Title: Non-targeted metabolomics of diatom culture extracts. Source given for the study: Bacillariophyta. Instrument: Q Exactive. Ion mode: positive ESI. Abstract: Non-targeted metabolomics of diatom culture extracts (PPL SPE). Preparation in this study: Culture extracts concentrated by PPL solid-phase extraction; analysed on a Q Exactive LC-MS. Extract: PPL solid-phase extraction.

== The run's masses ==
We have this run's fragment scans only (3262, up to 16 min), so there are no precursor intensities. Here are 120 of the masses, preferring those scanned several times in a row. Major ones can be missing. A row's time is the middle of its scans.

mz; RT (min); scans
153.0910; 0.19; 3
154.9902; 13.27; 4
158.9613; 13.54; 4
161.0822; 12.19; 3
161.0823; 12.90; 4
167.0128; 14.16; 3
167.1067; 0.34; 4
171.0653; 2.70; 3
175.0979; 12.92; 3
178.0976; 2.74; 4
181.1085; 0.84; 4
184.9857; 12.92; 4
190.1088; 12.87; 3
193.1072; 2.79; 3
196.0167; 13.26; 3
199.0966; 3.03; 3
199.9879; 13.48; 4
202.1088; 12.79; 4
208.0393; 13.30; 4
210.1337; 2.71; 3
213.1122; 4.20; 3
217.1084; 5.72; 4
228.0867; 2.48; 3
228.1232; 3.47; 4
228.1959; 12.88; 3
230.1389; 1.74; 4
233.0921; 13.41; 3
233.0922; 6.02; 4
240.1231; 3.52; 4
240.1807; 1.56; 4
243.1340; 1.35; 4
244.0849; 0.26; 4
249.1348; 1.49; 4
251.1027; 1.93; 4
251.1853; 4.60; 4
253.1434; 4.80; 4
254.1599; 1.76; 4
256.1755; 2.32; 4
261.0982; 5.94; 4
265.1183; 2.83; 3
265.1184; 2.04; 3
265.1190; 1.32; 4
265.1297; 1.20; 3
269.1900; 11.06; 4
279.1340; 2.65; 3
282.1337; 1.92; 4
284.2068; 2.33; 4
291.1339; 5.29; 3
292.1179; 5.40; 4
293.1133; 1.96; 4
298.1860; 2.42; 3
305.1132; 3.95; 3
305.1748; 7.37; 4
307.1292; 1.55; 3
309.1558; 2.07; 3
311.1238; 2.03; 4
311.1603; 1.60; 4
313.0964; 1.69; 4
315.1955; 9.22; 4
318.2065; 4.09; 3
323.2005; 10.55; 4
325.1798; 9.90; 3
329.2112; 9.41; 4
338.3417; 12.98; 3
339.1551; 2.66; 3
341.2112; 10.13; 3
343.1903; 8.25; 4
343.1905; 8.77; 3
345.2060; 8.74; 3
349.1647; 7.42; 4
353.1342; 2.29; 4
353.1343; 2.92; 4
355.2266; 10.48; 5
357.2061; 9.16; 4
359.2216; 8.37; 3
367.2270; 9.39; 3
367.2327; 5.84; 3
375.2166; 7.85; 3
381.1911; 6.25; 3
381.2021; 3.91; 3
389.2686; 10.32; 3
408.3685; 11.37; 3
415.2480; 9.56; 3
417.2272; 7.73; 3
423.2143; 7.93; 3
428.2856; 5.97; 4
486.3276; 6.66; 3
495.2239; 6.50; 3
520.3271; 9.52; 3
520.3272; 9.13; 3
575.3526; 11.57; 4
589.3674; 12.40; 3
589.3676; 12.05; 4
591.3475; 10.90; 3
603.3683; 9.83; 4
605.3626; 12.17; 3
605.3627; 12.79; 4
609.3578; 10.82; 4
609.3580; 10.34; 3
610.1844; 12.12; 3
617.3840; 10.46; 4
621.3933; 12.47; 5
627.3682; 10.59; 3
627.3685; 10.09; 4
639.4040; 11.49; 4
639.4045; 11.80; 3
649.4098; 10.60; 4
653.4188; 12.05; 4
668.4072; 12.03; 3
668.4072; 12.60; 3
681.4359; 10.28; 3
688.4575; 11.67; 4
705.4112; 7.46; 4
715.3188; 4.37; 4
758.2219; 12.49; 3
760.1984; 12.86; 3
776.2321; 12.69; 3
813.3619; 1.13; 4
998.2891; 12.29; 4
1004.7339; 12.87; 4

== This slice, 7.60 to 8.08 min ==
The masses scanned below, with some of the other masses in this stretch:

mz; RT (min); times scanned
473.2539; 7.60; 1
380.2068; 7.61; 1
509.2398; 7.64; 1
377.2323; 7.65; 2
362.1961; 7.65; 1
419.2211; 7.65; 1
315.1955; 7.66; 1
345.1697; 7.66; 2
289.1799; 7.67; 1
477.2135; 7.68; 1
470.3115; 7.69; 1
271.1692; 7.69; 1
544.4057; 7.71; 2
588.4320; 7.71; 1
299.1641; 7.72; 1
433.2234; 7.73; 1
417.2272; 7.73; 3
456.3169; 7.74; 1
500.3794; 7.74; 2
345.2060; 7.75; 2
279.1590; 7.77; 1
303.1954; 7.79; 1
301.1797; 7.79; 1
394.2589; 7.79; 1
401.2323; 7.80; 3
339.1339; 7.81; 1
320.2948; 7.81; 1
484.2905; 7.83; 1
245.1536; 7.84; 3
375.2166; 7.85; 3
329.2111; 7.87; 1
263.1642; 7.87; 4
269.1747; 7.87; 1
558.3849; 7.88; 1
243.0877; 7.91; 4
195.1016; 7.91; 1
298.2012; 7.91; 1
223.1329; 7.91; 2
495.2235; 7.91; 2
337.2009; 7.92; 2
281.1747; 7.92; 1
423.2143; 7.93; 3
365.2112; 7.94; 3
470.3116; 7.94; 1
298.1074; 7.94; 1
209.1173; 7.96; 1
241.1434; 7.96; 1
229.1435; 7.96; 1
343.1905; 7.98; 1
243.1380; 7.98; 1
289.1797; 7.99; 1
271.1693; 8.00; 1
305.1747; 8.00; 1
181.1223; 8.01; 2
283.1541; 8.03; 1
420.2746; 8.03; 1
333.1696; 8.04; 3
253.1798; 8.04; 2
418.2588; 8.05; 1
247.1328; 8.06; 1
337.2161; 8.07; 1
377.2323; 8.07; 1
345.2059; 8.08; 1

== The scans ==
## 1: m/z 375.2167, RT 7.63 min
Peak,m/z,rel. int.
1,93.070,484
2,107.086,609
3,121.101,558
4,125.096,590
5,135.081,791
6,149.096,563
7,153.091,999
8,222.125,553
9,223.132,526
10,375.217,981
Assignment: Tentative composition C22H31O5+. Another ion of the same compound would help confirm this.
Peak formulas, by exact mass:
m/z 93.070 C7H9+
m/z 107.086 C8H11+
m/z 125.096 C8H13O+
m/z 153.091 C9H13O2+
m/z 222.125 C13H18O3+•
m/z 375.217 C22H31O5+ (precursor)

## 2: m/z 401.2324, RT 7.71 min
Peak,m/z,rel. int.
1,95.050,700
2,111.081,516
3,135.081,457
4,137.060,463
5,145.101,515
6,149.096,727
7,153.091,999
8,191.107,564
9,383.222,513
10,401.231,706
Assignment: Likely formula C24H32O5 ([M+H]+, ion C24H33O5+).
Peak formulas, by exact mass:
m/z 95.050 C6H7O+
m/z 111.081 C7H11O+
m/z 137.060 C8H9O2+
m/z 153.091 C9H13O2+
m/z 191.107 C12H15O2+
m/z 383.222 C24H31O4+
m/z 401.231 C24H33O5+ (precursor)

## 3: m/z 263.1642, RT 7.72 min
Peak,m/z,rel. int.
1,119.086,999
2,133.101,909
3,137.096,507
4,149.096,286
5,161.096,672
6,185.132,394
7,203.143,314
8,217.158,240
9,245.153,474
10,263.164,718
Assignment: Composition C16H23O3+; not identified further.
Peak formulas, by exact mass:
m/z 119.086 C9H11+
m/z 137.096 C9H13O+
m/z 161.096 C11H13O+
m/z 185.132 C14H17+
m/z 203.143 C14H19O+
m/z 217.158 C15H21O+
m/z 245.153 C16H21O2+
m/z 263.164 C16H23O3+ (precursor)

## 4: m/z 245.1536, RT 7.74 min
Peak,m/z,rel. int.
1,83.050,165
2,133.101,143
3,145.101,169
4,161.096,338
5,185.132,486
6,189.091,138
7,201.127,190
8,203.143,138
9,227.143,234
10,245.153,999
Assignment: Composition C16H21O2+; not identified further.
Peak formulas, by exact mass:
m/z 83.050 C5H7O+
m/z 161.096 C11H13O+
m/z 185.132 C14H17+
m/z 189.091 C12H13O2+
m/z 201.127 C14H17O+
m/z 203.143 C14H19O+
m/z 227.143 C16H19O+
m/z 245.153 C16H21O2+ (precursor)

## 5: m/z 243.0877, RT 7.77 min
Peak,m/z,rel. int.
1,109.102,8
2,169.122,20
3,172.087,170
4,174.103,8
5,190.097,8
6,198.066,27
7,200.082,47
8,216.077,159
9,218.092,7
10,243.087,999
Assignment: lumichrome, C12H10N4O2, [M+H]+, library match (level 2). SMILES Cc1cc2nc3nc(O)nc(O)c3nc2cc1C Isomers are not excluded. (Organoheterocyclic compounds / Pteridines and derivatives).
Peak formulas, by exact mass:
m/z 172.087 C10H10N3+
m/z 198.066 C11H8N3O+
m/z 200.082 C11H10N3O+
m/z 216.077 C11H10N3O2+
m/z 243.087 C12H11N4O2+ (precursor)

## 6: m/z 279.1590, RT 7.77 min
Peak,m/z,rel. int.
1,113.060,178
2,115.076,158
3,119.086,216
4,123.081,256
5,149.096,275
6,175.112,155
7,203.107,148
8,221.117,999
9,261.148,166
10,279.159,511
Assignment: Likely formula C16H22O4 ([M+H]+, ion C16H23O4+).
Peak formulas, by exact mass:
m/z 113.060 C6H9O2+
m/z 115.076 C6H11O2+
m/z 119.086 C9H11+
m/z 175.112 C12H15O+
m/z 203.107 C13H15O2+
m/z 221.117 C13H17O3+
m/z 261.148 C16H21O3+
m/z 279.159 C16H23O4+ (precursor)

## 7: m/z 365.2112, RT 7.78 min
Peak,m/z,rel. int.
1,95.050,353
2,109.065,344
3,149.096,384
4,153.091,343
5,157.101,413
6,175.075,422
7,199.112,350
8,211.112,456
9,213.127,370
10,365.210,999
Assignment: Composition C24H29O3+; not identified further.
Peak formulas, by exact mass:
m/z 95.050 C6H7O+
m/z 109.065 C7H9O+
m/z 153.091 C9H13O2+
m/z 157.101 C12H13+
m/z 175.075 C11H11O2+
m/z 199.112 C14H15O+
m/z 211.112 C15H15O+
m/z 213.127 C15H17O+
m/z 365.210 C24H29O3+ (precursor)

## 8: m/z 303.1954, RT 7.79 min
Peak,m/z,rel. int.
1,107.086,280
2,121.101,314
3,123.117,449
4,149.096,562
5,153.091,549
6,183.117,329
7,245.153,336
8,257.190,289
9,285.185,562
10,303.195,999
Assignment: Composition C19H27O3+; not identified further.
Peak formulas, by exact mass:
m/z 107.086 C8H11+
m/z 123.117 C9H15+
m/z 153.091 C9H13O2+
m/z 183.117 C14H15+
m/z 245.153 C16H21O2+
m/z 257.190 C18H25O+
m/z 285.185 C19H25O2+
m/z 303.195 C19H27O3+ (precursor)

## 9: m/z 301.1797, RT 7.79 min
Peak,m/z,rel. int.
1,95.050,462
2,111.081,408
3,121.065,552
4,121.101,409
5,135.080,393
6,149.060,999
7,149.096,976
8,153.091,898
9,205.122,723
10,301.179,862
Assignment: Composition C19H25O3+; not identified further.
Peak formulas, by exact mass:
m/z 95.050 C6H7O+
m/z 111.081 C7H11O+
m/z 121.065 C8H9O+
m/z 149.060 C9H9O2+
m/z 153.091 C9H13O2+
m/z 205.122 C13H17O2+
m/z 301.179 C19H25O3+ (precursor)

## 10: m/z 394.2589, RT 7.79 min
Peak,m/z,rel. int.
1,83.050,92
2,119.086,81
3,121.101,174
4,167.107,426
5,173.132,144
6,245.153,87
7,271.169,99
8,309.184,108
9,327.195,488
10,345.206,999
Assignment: Likely formula C22H32O5 ([M+NH4]+, ion C22H36NO5+).
Peak formulas, by exact mass:
m/z 83.050 C5H7O+
m/z 119.086 C9H11+
m/z 167.107 C10H15O2+
m/z 173.132 C13H17+
m/z 245.153 C16H21O2+
m/z 309.184 C21H25O2+
m/z 327.195 C21H27O3+
m/z 345.206 C21H29O4+

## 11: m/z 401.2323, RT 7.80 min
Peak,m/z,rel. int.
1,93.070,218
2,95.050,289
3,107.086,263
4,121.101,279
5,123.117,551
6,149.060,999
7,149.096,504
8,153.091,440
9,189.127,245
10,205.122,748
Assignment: Composition C24H33O5+; not identified further.
Peak formulas, by exact mass:
m/z 93.070 C7H9+
m/z 95.050 C6H7O+
m/z 107.086 C8H11+
m/z 123.117 C9H15+
m/z 149.060 C9H9O2+
m/z 153.091 C9H13O2+
m/z 189.127 C13H17O+
m/z 205.122 C13H17O2+

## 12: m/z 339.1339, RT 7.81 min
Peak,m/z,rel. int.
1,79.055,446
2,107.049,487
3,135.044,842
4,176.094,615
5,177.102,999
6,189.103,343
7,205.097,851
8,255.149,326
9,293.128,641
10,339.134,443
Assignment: Likely formula C19H18N2O4 ([M+H]+, ion C19H19N2O4+).
Peak formulas, by exact mass:
m/z 79.055 C6H7+
m/z 107.049 C7H7O+
m/z 135.044 C8H7O2+
m/z 176.094 C10H12N2O+•
m/z 177.102 C10H13N2O+
m/z 189.103 C11H13N2O+
m/z 205.097 C11H13N2O2+
m/z 255.149 C16H19N2O+
m/z 293.128 C18H17N2O2+
m/z 339.134 C19H19N2O4+ (precursor)

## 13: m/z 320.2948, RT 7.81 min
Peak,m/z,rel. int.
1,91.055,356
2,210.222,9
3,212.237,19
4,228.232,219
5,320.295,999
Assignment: Composition C21H38NO+; not identified further. Likely class: Benzene and substituted derivatives.
Structure candidates for C21H38NO [M]+, most likely first:
benzyl-(2-hydroxydodecyl)-dimethylazanium, CCCCCCCCCCC(O)C[N+](C)(C)Cc1ccccc1 0.18
benzyl-(12-hydroxydodecyl)-dimethylazanium, C[N+](C)(CCCCCCCCCCCCO)Cc1ccccc1 0.12
benzyl-(11-hydroxydodecyl)-dimethylazanium, CC(O)CCCCCCCCCC[N+](C)(C)Cc1ccccc1 0.05
other 0.65
Peak formulas, by exact mass:
m/z 91.055 C7H7+
m/z 212.237 C14H30N+
m/z 228.232 C14H30NO+
m/z 320.295 C21H38NO+ (precursor)

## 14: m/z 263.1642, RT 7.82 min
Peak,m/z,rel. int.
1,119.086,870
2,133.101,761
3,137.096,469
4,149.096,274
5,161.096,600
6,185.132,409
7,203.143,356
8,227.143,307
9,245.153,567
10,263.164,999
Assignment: Composition C16H23O3+; not identified further.
Peak formulas, by exact mass:
m/z 119.086 C9H11+
m/z 137.096 C9H13O+
m/z 161.096 C11H13O+
m/z 185.132 C14H17+
m/z 203.143 C14H19O+
m/z 227.143 C16H19O+
m/z 245.153 C16H21O2+
m/z 263.164 C16H23O3+ (precursor)

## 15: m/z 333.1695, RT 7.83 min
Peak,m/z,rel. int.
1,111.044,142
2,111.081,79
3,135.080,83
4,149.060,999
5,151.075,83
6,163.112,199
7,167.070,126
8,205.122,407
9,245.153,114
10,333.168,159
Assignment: Composition C19H25O5+; not identified further.
Peak formulas, by exact mass:
m/z 111.044 C6H7O2+
m/z 111.081 C7H11O+
m/z 149.060 C9H9O2+
m/z 151.075 C9H11O2+
m/z 163.112 C11H15O+
m/z 167.070 C9H11O3+
m/z 205.122 C13H17O2+
m/z 245.153 C16H21O2+
m/z 333.168 C19H25O5+ (precursor)

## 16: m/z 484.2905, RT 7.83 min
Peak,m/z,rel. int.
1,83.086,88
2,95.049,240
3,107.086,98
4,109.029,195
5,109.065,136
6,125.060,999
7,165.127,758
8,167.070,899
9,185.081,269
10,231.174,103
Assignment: Likely formula C25H38O8 ([M+NH4]+, ion C25H42NO8+).
Peak formulas, by exact mass:
m/z 83.086 C6H11+
m/z 95.049 C6H7O+
m/z 107.086 C8H11+
m/z 109.029 C6H5O2+
m/z 109.065 C7H9O+
m/z 125.060 C7H9O2+
m/z 165.127 C11H17O+
m/z 167.070 C9H11O3+
m/z 185.081 C9H13O4+
m/z 231.174 C16H23O+

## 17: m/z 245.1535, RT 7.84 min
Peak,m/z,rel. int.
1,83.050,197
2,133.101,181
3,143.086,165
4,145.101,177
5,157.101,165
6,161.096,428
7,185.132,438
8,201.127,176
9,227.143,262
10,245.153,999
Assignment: Composition C16H21O2+; not identified further.
Peak formulas, by exact mass:
m/z 83.050 C5H7O+
m/z 143.086 C11H11+
m/z 157.101 C12H13+
m/z 161.096 C11H13O+
m/z 185.132 C14H17+
m/z 201.127 C14H17O+
m/z 227.143 C16H19O+
m/z 245.153 C16H21O2+ (precursor)

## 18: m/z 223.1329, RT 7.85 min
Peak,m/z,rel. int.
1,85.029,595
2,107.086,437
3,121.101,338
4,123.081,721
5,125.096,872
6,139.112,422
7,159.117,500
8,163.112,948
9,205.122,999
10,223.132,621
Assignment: Composition C13H19O3+; not identified further.
Peak formulas, by exact mass:
m/z 85.029 C4H5O2+
m/z 107.086 C8H11+
m/z 125.096 C8H13O+
m/z 139.112 C9H15O+
m/z 159.117 C12H15+
m/z 163.112 C11H15O+
m/z 205.122 C13H17O2+
m/z 223.132 C13H19O3+ (precursor)

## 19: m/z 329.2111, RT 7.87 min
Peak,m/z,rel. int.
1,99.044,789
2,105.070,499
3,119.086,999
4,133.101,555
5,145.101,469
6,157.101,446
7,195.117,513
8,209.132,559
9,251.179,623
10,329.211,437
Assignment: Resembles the [M+H-H2O]+ spectrum of Iloprost (CC#CCC(C)C(O)C=CC1C(O)CC2CC(=CCCCC(=O)O)CC21, m/z 343.2268); the precursor differs by -CH2. That gives C21H29O3+. The scaffold is a hypothesis.
Peak formulas, by exact mass:
m/z 105.070 C8H9+
m/z 119.086 C9H11+
m/z 157.101 C12H13+
m/z 195.117 C15H15+
m/z 209.132 C16H17+
m/z 329.211 C21H29O3+ (precursor)

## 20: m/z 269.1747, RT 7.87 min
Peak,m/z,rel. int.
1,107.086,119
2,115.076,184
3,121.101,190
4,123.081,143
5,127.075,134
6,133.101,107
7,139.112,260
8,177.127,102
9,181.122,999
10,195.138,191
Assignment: Composition C15H25O4+; not identified further.
Peak formulas, by exact mass:
m/z 107.086 C8H11+
m/z 115.076 C6H11O2+
m/z 127.075 C7H11O2+
m/z 139.112 C9H15O+
m/z 177.127 C12H17O+
m/z 181.122 C11H17O2+
m/z 195.138 C12H19O2+

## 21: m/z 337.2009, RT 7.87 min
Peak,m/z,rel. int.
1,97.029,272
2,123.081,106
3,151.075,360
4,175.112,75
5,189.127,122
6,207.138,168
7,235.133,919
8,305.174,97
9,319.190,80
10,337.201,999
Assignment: Composition C19H29O5+; not identified further.
Peak formulas, by exact mass:
m/z 97.029 C5H5O2+
m/z 151.075 C9H11O2+
m/z 175.112 C12H15O+
m/z 189.127 C13H17O+
m/z 207.138 C13H19O2+
m/z 235.133 C14H19O3+
m/z 319.190 C19H27O4+
m/z 337.201 C19H29O5+ (precursor)

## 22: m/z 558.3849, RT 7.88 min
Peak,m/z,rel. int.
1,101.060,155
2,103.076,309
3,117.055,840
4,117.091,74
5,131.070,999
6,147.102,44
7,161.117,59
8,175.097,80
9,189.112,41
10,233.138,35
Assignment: Likely formula C26H52O11 ([M+NH4]+, ion C26H56NO11+).
Peak formulas, by exact mass:
m/z 101.060 C5H9O2+
m/z 103.076 C5H11O2+
m/z 117.055 C5H9O3+
m/z 117.091 C6H13O2+
m/z 131.070 C6H11O3+
m/z 147.102 C7H15O3+
m/z 161.117 C8H17O3+
m/z 175.097 C8H15O4+
m/z 189.112 C9H17O4+

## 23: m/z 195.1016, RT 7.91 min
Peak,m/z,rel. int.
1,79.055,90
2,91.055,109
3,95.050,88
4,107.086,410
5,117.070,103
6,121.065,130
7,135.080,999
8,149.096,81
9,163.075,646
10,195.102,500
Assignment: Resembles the [M+H-H2O]+ spectrum of Vanylglycol (COc1cc(C(O)CO)ccc1O, m/z 167.0703); the precursor differs by +C2H4. That gives C11H15O3+. Treat the relationship as a lead only.
Peak formulas, by exact mass:
m/z 79.055 C6H7+
m/z 91.055 C7H7+
m/z 95.050 C6H7O+
m/z 107.086 C8H11+
m/z 117.070 C9H9+
m/z 121.065 C8H9O+
m/z 163.075 C10H11O2+
m/z 195.102 C11H15O3+ (precursor)

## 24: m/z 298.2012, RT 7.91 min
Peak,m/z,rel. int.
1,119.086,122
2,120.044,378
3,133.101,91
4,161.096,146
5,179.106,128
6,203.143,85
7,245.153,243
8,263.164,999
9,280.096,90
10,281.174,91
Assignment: Composition C16H28NO4+; not identified further.
Peak formulas, by exact mass:
m/z 119.086 C9H11+
m/z 161.096 C11H13O+
m/z 179.106 C11H15O2+
m/z 203.143 C14H19O+
m/z 245.153 C16H21O2+
m/z 263.164 C16H23O3+

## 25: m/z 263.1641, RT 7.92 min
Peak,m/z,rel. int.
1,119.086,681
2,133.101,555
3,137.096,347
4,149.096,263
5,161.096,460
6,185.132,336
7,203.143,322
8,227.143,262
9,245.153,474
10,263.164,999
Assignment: Level 3: related to the [M+H-H2O]+ ion of Walleminone, C=C1CC(O)C(O)C(C)C(=O)CC2C1CC2(C)C, with +CO (+27.9949 Da). Ion formula C16H23O3+. The link is tentative.
Peak formulas, by exact mass:
m/z 119.086 C9H11+
m/z 137.096 C9H13O+
m/z 161.096 C11H13O+
m/z 203.143 C14H19O+
m/z 227.143 C16H19O+
m/z 245.153 C16H21O2+
m/z 263.164 C16H23O3+ (precursor)

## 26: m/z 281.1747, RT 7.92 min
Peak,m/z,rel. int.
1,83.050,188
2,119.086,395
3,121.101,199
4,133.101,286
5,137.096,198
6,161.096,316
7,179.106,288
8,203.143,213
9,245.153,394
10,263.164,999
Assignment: Likely formula C16H24O4 ([M+H]+, ion C16H25O4+).
Structure candidates for C16H24O4 [M+H]+, most likely first:
CC1CCCC=CC2CC(O)CC2C(O)C=CC(=O)O1 0.26
CC1CCC2C(C)C(=O)OC3CC4(C)CCC1C32OO4 0.08
CC1CCC2C(C)C(=O)CC3OC4(C)CCC1C32OO4 0.05
CC1CCC2C(C)C(=O)CC3OC4(C)OC32C1CC4O 0.04
other 0.57
Peak formulas, by exact mass:
m/z 83.050 C5H7O+
m/z 119.086 C9H11+
m/z 137.096 C9H13O+
m/z 161.096 C11H13O+
m/z 179.106 C11H15O2+
m/z 203.143 C14H19O+
m/z 245.153 C16H21O2+
m/z 263.164 C16H23O3+

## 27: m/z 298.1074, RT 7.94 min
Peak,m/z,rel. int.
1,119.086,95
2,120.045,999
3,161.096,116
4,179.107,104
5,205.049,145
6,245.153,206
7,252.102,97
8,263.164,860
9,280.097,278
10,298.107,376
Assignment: Likely formula C17H15NO4 ([M+H]+, ion C17H16NO4+).
Peak formulas, by exact mass:
m/z 119.086 C9H11+
m/z 120.045 C7H6NO+
m/z 161.096 C11H13O+
m/z 205.049 C11H9O4+
m/z 252.102 C16H14NO2+
m/z 280.097 C17H14NO3+
m/z 298.107 C17H16NO4+ (precursor)

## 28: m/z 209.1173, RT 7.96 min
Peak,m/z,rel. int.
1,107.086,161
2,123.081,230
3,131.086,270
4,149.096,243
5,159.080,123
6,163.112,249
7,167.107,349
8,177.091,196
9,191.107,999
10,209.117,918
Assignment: Composition C12H17O3+; not identified further.
Peak formulas, by exact mass:
m/z 107.086 C8H11+
m/z 131.086 C10H11+
m/z 159.080 C11H11O+
m/z 163.112 C11H15O+
m/z 167.107 C10H15O2+
m/z 177.091 C11H13O2+
m/z 191.107 C12H15O2+
m/z 209.117 C12H17O3+ (precursor)

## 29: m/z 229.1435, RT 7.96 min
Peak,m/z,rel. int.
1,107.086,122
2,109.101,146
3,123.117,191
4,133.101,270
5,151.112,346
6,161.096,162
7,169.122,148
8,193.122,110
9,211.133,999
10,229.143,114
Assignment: Likely formula C12H20O4 ([M+H]+, ion C12H21O4+).
Peak formulas, by exact mass:
m/z 107.086 C8H11+
m/z 109.101 C8H13+
m/z 123.117 C9H15+
m/z 151.112 C10H15O+
m/z 161.096 C11H13O+
m/z 169.122 C10H17O2+
m/z 193.122 C12H17O2+
m/z 211.133 C12H19O3+
m/z 229.143 C12H21O4+ (precursor)

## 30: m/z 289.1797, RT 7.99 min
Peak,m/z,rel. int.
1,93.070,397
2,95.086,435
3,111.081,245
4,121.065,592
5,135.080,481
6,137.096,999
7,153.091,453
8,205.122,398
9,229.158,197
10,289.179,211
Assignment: Composition C18H25O3+; not identified further.
Peak formulas, by exact mass:
m/z 93.070 C7H9+
m/z 95.086 C7H11+
m/z 111.081 C7H11O+
m/z 121.065 C8H9O+
m/z 137.096 C9H13O+
m/z 153.091 C9H13O2+
m/z 205.122 C13H17O2+
m/z 229.158 C16H21O+
m/z 289.179 C18H25O3+ (precursor)

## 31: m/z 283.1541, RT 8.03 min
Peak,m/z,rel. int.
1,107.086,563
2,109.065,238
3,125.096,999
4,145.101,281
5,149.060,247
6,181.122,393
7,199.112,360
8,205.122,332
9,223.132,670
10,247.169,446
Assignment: Composition C15H23O5+; not identified further.
Peak formulas, by exact mass:
m/z 107.086 C8H11+
m/z 109.065 C7H9O+
m/z 125.096 C8H13O+
m/z 149.060 C9H9O2+
m/z 181.122 C11H17O2+
m/z 199.112 C14H15O+
m/z 205.122 C13H17O2+
m/z 223.132 C13H19O3+

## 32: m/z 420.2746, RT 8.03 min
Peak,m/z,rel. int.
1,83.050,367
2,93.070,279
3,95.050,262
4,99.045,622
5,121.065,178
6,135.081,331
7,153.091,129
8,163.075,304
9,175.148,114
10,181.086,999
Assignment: Likely formula C24H34O5 ([M+NH4]+, ion C24H38NO5+).
Peak formulas, by exact mass:
m/z 83.050 C5H7O+
m/z 93.070 C7H9+
m/z 95.050 C6H7O+
m/z 99.045 C5H7O2+
m/z 121.065 C8H9O+
m/z 153.091 C9H13O2+
m/z 163.075 C10H11O2+
m/z 175.148 C13H19+
m/z 181.086 C10H13O3+

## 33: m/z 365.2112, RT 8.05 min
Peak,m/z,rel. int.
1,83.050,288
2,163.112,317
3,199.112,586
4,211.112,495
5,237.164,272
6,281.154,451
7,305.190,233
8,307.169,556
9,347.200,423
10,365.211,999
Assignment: Composition C24H29O3+; not identified further.
Peak formulas, by exact mass:
m/z 83.050 C5H7O+
m/z 163.112 C11H15O+
m/z 199.112 C14H15O+
m/z 211.112 C15H15O+
m/z 237.164 C18H21+
m/z 281.154 C19H21O2+
m/z 305.190 C22H25O+
m/z 307.169 C21H23O2+
m/z 347.200 C24H27O2+
m/z 365.211 C24H29O3+ (precursor)

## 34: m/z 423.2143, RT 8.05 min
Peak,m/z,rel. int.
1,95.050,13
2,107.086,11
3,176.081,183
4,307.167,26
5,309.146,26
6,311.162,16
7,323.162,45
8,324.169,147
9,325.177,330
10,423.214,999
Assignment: Likely formula C24H32O5 ([M+Na]+, ion C24H32NaO5+).
Peak formulas, by exact mass:
m/z 307.167 C19H24NaO2+
m/z 309.146 C18H22NaO3+
m/z 311.162 C18H24NaO3+
m/z 323.162 C19H24NaO3+
m/z 324.169 C19H25NaO3+•
m/z 325.177 C19H26NaO3+
m/z 423.214 C24H32NaO5+ (precursor)

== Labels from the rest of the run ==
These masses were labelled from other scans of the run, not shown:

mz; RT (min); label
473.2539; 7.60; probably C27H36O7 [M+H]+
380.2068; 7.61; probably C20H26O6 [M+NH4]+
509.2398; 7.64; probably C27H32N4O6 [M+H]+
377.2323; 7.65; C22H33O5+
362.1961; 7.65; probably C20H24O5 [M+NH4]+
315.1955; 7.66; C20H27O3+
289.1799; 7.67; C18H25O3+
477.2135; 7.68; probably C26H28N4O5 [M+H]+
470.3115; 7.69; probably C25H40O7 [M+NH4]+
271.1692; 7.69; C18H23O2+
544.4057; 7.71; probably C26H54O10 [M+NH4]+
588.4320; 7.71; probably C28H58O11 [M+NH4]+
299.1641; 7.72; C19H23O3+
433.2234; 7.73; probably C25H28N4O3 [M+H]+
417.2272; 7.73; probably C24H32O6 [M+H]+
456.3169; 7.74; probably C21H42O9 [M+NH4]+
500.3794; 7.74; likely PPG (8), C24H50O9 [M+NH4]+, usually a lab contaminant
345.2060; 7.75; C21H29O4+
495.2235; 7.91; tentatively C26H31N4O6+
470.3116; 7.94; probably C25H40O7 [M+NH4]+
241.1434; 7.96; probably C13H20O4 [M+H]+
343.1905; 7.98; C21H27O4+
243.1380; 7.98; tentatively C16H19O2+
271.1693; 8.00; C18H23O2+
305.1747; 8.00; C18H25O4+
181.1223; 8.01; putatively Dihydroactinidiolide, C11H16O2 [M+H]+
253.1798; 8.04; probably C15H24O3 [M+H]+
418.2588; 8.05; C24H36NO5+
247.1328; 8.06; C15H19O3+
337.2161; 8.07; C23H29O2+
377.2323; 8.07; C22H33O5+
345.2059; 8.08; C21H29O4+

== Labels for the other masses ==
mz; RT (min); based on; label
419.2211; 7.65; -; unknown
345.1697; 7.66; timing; probably [M+H-H2O]+ of the molecule that gives 380.2068 (C20H26O6)
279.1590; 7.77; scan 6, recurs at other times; probably C16H22O4 [M+H]+ (perhaps background, or a peak's tail)
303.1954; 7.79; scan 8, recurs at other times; C19H27O3+ (perhaps background, or a peak's tail)
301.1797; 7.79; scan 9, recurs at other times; C19H25O3+ (perhaps background, or a peak's tail)
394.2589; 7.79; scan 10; probably C22H32O5 [M+NH4]+
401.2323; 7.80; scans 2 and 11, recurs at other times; probably C24H32O5 [M+H]+ (perhaps background, or a peak's tail)
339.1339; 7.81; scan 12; probably C19H18N2O4 [M+H]+
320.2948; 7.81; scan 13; C21H38NO+
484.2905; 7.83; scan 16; probably C25H38O8 [M+NH4]+
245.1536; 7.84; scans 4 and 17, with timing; probably [M+H-2H2O]+ of the molecule that gives 281.1747 (C16H24O4)
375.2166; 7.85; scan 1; tentatively C22H31O5+
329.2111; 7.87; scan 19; C21H29O3+
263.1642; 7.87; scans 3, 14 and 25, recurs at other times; C16H23O3+ (perhaps background, or a peak's tail)
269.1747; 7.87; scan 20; C15H25O4+
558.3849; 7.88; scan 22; probably C26H52O11 [M+NH4]+
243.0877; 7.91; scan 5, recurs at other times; putatively lumichrome, C12H10N4O2 [M+H]+ (perhaps background, or a peak's tail)
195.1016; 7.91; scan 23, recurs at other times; C11H15O3+ (perhaps background, or a peak's tail)
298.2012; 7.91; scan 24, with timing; probably [M+NH4]+ of the molecule that gives 281.1747 (C16H24O4)
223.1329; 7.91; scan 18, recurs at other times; C13H19O3+ (perhaps background, or a peak's tail)
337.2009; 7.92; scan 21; C19H29O5+
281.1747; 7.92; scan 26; probably C16H24O4 [M+H]+
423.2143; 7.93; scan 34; probably C24H32O5 [M+Na]+
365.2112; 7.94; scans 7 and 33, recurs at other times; C24H29O3+ (perhaps background, or a peak's tail)
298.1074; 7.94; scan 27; probably C17H15NO4 [M+H]+
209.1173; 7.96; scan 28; C12H17O3+
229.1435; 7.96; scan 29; probably C12H20O4 [M+H]+
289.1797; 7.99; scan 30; C18H25O3+
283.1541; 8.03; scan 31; C15H23O5+
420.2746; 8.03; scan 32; probably C24H34O5 [M+NH4]+
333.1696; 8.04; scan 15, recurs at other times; C19H25O5+ (perhaps background, or a peak's tail)

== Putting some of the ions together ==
- At 7.61 min, 2 masses probably come from one molecule, C20H26O6: 380.2068 [M+NH4]+ and 345.1697 [M+H-H2O]+.
- At 7.92 min, 3 masses probably come from one molecule, C16H24O4: 281.1747 [M+H]+, 298.2012 [M+NH4]+ and 245.1536 [M+H-2H2O]+.